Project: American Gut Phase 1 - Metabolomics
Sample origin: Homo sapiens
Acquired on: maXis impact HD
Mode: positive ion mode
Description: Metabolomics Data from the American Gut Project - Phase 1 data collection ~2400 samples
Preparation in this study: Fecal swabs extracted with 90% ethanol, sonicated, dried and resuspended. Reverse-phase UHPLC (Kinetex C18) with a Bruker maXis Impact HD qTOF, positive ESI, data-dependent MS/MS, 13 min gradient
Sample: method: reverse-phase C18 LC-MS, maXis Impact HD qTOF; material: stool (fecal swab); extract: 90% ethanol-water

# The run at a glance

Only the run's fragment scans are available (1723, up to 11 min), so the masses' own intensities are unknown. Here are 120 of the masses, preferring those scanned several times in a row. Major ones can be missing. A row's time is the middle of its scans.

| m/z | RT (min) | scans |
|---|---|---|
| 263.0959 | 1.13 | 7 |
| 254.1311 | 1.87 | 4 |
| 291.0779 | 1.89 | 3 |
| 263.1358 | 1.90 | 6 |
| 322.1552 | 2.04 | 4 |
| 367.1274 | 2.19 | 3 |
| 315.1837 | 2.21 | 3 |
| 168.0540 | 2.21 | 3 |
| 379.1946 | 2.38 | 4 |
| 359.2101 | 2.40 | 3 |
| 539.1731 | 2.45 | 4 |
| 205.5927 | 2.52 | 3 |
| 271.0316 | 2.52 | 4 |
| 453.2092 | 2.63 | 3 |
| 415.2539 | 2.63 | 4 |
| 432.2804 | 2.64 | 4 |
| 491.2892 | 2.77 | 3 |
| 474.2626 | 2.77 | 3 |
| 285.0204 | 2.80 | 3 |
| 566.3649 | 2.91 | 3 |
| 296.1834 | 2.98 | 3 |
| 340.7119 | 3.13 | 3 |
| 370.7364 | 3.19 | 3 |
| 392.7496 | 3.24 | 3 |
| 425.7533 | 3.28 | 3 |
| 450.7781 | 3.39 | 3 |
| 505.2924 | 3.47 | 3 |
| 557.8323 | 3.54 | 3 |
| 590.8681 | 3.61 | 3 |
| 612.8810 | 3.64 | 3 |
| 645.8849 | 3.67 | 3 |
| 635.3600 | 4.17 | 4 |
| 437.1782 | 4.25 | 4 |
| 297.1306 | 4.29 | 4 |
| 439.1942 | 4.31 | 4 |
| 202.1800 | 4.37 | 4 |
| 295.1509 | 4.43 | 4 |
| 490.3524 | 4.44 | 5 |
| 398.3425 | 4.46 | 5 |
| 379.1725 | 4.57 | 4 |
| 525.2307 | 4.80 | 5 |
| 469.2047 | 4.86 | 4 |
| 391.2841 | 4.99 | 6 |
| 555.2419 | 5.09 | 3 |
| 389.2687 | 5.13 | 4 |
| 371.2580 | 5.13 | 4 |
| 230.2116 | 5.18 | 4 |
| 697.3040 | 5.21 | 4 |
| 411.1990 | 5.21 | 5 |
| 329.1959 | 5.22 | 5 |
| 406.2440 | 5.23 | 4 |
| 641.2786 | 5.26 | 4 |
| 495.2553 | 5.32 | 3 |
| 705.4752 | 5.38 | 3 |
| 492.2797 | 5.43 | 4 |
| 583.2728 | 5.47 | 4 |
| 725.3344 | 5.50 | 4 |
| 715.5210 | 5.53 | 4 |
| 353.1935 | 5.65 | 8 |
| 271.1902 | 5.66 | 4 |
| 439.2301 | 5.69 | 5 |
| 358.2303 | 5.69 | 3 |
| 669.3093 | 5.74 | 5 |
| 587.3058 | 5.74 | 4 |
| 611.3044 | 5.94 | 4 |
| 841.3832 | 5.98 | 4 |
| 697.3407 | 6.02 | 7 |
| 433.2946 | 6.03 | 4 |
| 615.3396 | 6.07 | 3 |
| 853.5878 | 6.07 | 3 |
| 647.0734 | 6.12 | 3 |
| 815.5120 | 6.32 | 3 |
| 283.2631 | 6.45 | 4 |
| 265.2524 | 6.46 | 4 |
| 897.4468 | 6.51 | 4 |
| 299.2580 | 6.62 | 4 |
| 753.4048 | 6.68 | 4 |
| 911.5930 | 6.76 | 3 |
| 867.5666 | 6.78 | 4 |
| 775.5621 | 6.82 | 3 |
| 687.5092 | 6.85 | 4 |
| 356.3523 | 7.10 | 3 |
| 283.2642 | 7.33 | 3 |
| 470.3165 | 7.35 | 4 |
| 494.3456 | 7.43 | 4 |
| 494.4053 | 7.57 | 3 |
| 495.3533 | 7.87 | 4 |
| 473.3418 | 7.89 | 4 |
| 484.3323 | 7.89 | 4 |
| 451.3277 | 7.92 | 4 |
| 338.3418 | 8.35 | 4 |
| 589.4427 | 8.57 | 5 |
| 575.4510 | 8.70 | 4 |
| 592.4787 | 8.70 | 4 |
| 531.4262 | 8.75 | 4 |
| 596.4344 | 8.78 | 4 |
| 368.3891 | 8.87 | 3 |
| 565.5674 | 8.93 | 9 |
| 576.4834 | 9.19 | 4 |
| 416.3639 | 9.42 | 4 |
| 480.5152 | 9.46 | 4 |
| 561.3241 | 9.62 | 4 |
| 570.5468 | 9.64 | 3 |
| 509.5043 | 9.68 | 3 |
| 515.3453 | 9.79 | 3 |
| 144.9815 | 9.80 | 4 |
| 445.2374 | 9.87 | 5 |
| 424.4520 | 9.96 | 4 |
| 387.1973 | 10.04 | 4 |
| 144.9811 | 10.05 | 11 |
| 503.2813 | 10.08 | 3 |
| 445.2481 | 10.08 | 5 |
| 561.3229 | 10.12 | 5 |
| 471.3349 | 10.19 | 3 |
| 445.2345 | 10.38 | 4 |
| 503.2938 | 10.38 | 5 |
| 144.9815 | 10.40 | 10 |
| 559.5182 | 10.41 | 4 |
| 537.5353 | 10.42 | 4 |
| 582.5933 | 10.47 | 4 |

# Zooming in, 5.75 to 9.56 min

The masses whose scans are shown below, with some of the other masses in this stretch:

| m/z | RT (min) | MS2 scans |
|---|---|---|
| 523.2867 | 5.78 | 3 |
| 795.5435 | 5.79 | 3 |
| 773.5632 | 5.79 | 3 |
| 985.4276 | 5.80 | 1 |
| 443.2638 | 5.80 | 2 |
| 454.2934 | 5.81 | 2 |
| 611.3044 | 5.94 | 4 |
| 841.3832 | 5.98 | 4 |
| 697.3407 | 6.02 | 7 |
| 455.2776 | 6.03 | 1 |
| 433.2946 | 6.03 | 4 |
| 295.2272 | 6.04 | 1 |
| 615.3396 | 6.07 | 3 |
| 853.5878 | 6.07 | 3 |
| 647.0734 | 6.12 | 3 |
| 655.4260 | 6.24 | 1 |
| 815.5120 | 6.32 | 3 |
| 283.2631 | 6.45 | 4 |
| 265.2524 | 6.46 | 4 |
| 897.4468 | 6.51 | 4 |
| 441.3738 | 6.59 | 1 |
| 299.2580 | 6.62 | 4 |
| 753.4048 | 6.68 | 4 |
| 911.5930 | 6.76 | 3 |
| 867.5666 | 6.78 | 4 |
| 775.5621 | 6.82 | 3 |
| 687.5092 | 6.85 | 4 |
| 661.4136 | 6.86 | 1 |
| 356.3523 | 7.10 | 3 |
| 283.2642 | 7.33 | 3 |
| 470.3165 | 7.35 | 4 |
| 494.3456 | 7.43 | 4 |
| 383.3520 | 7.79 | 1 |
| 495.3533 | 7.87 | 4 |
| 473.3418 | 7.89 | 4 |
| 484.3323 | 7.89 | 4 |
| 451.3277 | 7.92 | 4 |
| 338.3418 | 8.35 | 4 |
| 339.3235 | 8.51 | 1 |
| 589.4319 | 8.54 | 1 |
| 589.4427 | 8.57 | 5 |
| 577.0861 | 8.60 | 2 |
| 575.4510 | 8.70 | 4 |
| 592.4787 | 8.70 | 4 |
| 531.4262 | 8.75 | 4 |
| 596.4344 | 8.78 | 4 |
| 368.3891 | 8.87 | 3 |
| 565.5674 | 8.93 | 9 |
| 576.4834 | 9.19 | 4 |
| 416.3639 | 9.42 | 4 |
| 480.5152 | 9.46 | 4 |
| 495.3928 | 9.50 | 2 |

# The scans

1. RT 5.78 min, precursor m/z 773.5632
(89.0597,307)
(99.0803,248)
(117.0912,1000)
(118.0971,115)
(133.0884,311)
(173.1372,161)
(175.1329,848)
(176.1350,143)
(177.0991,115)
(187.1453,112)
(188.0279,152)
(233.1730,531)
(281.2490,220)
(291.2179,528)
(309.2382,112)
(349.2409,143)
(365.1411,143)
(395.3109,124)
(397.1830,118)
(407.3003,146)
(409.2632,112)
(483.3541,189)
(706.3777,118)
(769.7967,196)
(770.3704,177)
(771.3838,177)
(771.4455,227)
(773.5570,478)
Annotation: Best ion formula, uncertain: C39H81O14+. A better scan would help confirm this.

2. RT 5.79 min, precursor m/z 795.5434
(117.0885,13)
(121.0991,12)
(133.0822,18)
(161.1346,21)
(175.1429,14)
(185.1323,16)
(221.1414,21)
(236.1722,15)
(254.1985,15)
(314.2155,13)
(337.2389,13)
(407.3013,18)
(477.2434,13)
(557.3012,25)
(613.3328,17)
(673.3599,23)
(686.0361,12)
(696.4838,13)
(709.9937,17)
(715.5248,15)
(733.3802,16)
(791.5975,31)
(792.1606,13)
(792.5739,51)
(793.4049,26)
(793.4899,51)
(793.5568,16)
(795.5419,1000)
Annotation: Best ion formula, uncertain: C39H80NaO14+. Another ion of the same compound would help confirm this.

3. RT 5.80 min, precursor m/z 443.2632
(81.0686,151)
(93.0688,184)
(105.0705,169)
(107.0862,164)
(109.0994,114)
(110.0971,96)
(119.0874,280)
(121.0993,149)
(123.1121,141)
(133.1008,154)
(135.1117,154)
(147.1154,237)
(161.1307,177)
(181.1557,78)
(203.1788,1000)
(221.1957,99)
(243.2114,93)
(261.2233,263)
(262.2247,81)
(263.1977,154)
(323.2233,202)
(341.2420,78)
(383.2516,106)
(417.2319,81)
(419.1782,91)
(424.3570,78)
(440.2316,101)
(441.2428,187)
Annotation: Best ion formula, uncertain: C23H39O8+.

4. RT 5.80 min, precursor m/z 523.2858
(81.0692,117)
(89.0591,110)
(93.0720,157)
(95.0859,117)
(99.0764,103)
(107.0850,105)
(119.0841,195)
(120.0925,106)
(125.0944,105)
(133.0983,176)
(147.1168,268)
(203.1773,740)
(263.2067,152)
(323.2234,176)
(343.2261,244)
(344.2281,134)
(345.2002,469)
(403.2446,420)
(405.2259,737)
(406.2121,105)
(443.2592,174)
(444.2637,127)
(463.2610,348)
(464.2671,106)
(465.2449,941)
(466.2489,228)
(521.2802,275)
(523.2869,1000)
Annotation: Likely formula C26H44O9 ([M+Na]+, ion C26H44NaO9+).

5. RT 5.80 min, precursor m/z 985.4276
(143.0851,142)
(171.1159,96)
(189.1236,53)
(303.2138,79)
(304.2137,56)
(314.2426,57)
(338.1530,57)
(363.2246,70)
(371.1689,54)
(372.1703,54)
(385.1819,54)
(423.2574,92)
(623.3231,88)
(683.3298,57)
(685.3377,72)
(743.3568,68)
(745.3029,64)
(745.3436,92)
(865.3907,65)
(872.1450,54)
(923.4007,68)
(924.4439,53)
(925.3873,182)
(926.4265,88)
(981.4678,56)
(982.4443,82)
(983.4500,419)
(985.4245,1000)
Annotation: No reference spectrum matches. No formula scored well. Fragments with one fitting formula: 171.1159 C13H15+, 143.0851 C11H11+.

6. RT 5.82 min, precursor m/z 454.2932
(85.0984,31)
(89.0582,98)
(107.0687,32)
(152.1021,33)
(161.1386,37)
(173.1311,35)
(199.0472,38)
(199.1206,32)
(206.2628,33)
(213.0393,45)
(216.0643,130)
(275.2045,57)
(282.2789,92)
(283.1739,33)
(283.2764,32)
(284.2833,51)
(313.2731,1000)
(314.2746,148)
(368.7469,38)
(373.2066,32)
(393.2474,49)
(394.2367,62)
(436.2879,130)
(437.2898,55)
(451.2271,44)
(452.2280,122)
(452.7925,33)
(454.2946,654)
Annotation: lysophosphatidylethanolamine; LPE 16:0; C21H44NO7P; [M+H]+. Branching and the place of the chain on the backbone are not determined.

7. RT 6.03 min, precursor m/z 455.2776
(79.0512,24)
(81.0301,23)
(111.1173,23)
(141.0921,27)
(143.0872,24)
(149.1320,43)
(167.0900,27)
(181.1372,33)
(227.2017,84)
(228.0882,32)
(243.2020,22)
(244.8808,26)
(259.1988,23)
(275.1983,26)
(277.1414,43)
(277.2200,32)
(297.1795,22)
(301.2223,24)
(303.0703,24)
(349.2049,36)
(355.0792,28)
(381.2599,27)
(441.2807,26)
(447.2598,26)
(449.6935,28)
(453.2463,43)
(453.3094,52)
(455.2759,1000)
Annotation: Ion formula C26H40NaO5+; adduct and structure open. Another ion of the same compound would help confirm this.

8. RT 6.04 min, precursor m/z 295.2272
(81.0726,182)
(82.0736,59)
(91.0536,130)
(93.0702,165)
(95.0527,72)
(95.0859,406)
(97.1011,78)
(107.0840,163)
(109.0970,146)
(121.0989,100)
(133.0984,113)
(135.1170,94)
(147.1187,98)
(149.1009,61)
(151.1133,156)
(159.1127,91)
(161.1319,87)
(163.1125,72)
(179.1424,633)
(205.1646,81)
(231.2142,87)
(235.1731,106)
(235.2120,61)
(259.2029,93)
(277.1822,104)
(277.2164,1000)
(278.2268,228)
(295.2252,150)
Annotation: Assigned ions: 277.2164 C18H29O2+, 179.1424 C12H19O+, 95.0859 C7H11+, 93.0702 C7H9+. Ion formula C18H31O3+; adduct and structure open.

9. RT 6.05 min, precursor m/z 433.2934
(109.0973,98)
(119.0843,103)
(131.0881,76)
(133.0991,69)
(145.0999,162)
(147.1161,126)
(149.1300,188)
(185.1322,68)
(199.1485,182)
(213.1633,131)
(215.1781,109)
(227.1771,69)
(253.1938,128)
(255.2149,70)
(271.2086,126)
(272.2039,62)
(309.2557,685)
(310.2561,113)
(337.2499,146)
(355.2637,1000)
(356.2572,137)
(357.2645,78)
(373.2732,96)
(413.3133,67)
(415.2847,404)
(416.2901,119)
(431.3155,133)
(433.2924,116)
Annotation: Assigned ions: 415.2847 C26H39O4+, 355.2637 C24H35O2+, 309.2557 C23H33+. Ion formula C26H41O5+; adduct and structure open.
Structure candidates for C26H40O5 [M+H]+, most likely first:
CC(=O)OC1CCC2(C)C(CCC3C2CC(=O)C2(C)C(C(C)CCC(=O)O)CCC32)C1: 37%
none of these: 63%

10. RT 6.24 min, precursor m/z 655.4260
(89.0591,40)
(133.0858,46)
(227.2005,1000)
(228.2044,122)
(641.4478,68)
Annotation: [M+H]+ of C32H62O13; a weak lead is CCCCCCCCCCCC(=O)OCCOCCOCCOCCOCCOCCOCCOCCOCCOCC(=O)O or something close to it.

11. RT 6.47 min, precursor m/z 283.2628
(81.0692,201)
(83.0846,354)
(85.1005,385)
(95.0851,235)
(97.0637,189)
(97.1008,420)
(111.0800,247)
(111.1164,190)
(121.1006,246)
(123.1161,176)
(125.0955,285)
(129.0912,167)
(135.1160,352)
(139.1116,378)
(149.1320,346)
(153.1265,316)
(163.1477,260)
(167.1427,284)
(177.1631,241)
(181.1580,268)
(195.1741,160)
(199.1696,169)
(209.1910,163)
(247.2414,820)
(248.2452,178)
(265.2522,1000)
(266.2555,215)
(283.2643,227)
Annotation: Assigned product ions: 265.2522 C18H33O+, 247.2414 C18H31+, 97.1008 C7H13+. Ion formula C18H35O2+; adduct and structure open.

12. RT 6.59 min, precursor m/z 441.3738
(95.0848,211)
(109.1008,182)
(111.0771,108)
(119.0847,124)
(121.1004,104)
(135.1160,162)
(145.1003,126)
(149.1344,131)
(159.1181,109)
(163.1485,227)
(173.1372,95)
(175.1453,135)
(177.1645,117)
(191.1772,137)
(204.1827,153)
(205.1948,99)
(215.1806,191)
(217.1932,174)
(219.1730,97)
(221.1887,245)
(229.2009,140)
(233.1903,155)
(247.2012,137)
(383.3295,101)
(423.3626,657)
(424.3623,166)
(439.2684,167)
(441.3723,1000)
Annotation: Fragment formulas: 423.3626 C30H47O+, 221.1887 C15H25O+, 163.1485 C12H19+. Ion formula C30H49O2+; adduct and structure open.
Structure candidates for C30H48O2 [M+H]+, most likely first:
Soyaspongenol C, CC1(C)C=CC2(C)CCC3(C)C(=CCC4C5(C)CCC(O)C(C)(CO)C5CCC43C)C2C1: 19%
none of these: 81%

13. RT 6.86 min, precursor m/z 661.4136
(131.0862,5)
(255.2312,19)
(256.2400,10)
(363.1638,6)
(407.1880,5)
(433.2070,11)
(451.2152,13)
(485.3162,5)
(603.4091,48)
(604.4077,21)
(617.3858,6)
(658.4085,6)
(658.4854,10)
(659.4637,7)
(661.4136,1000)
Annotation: Likely formula C32H62O12 ([M+Na]+, ion C32H62NaO12+).
Structure candidates for C32H62O12 [M+Na]+, most likely first:
CCCCCCCCCCCCCC(=O)OCCOCCOCCOCCOCCOCCOCCOCCOCC(=O)O (in silico): 23%
none of these: 77%

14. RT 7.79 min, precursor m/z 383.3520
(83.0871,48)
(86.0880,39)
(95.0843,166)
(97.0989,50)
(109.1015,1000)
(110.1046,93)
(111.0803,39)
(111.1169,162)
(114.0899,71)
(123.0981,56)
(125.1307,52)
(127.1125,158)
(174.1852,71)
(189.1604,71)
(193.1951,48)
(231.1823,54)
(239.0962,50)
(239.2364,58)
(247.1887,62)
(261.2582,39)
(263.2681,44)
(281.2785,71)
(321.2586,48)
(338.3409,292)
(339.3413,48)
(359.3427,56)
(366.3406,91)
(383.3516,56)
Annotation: Ion formula C24H47O3+; adduct and structure open.

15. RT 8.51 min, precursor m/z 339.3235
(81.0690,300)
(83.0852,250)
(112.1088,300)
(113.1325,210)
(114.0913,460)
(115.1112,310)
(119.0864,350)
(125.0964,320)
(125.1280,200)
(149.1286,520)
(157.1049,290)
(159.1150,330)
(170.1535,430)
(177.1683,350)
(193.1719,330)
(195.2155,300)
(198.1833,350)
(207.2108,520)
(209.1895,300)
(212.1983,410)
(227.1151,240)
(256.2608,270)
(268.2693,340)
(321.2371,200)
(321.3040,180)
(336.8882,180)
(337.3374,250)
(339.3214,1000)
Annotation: Best ion formula, uncertain: C22H43O2+. A better scan would help confirm this.

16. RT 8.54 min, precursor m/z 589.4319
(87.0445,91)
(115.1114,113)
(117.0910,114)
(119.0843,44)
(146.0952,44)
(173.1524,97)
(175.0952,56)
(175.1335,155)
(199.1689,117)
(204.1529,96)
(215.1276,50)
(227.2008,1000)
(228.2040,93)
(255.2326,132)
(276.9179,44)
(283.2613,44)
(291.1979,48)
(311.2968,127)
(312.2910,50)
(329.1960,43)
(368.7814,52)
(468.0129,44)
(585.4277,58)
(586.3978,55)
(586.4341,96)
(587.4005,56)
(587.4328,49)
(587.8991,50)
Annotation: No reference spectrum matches. No formula scored well. Fragments with one fitting formula: 117.0910 C6H13O2+, 87.0445 C4H7O2+.

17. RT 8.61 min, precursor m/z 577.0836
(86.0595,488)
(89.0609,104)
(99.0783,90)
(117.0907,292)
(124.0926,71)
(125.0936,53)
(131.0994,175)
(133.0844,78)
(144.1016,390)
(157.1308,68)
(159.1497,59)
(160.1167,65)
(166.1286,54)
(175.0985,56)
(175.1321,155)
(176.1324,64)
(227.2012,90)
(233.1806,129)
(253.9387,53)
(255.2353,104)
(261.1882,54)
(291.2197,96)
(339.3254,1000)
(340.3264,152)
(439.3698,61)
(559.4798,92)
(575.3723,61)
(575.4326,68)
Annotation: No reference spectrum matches. No formula scored well. Fragments with one fitting formula: 159.1497 C8H19N2O+, 86.0595 C4H8NO+.

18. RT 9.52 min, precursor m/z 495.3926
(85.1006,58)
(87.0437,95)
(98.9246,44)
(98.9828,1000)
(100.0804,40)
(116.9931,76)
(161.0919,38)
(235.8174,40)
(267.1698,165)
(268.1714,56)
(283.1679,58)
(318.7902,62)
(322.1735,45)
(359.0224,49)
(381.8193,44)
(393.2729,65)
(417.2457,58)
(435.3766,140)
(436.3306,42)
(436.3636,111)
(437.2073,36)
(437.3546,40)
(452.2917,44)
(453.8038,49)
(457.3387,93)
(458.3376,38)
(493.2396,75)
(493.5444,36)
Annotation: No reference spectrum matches. No formula scored well. Fragments with one fitting formula: 87.0437 C4H7O2+, 85.1006 C6H13+.

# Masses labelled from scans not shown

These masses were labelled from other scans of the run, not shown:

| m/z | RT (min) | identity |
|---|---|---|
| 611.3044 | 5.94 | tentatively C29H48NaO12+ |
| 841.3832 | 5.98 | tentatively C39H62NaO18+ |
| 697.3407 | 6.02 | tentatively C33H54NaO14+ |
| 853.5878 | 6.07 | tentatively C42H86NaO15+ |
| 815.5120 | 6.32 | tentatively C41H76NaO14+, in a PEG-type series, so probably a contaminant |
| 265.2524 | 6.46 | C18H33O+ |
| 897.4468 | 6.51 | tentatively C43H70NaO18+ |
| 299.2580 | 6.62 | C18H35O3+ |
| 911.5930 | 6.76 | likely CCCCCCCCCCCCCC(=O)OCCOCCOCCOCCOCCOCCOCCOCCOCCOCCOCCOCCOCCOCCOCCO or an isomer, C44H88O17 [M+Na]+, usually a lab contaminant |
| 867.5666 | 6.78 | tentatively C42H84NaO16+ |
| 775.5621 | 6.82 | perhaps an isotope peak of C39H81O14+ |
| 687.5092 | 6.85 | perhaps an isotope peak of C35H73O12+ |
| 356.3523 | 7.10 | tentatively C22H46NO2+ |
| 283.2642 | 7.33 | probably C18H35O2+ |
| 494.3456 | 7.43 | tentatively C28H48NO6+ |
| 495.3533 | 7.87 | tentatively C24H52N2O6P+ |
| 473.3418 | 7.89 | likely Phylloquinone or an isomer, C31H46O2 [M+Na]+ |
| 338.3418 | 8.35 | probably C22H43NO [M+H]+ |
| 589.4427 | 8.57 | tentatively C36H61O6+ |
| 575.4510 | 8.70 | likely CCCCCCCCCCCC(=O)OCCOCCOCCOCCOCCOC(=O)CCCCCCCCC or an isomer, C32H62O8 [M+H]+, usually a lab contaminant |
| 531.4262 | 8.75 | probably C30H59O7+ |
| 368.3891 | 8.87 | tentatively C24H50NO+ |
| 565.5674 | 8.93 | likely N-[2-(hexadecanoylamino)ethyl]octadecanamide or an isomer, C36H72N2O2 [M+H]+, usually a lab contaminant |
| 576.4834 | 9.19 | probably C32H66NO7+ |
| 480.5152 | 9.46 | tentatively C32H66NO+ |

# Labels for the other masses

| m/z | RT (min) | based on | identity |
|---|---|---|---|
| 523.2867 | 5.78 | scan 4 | probably C26H44O9 [M+Na]+ |
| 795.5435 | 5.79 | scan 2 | tentatively C39H80NaO14+ |
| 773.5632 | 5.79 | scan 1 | tentatively C39H81O14+ |
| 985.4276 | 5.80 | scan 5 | unknown |
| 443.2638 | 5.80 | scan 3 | tentatively C23H39O8+ |
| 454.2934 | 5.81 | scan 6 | LPE 16:0, C21H44NO7P [M+H]+ |
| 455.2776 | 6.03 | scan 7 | probably C26H40NaO5+ |
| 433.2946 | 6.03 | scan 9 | C26H41O5+ |
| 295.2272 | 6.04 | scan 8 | C18H31O3+ |
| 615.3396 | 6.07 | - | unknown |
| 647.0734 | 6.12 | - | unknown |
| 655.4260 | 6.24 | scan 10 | tentatively CCCCCCCCCCCC(=O)OCCOCCOCCOCCOCCOCCOCCOCCOCCOCC(=O)O or an isomer, C32H62O13 [M+H]+, usually a lab contaminant |
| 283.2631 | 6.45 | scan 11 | C18H35O2+ |
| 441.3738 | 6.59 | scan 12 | C30H49O2+ |
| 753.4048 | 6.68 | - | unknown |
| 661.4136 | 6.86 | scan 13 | probably C32H62O12 [M+Na]+ |
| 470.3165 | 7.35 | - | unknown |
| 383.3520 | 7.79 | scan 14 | C24H47O3+ |
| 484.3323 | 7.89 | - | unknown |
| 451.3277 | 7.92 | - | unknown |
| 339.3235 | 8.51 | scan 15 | tentatively C22H43O2+ |
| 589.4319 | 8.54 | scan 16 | unknown |
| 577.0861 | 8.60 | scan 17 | unknown |
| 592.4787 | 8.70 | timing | probably [M+NH4]+ of the molecule that gives 575.4510 (C32H62O8), usually a lab contaminant |
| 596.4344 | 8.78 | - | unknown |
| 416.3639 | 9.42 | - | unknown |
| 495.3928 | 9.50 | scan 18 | unknown |

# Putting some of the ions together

- At 8.70 min, 2 masses probably come from one molecule, likely CCCCCCCCCCCC(=O)OCCOCCOCCOCCOCCOC(=O)CCCCCCCCC or an isomer (C32H62O8), usually a lab contaminant: 575.4510 [M+H]+ and 592.4787 [M+NH4]+.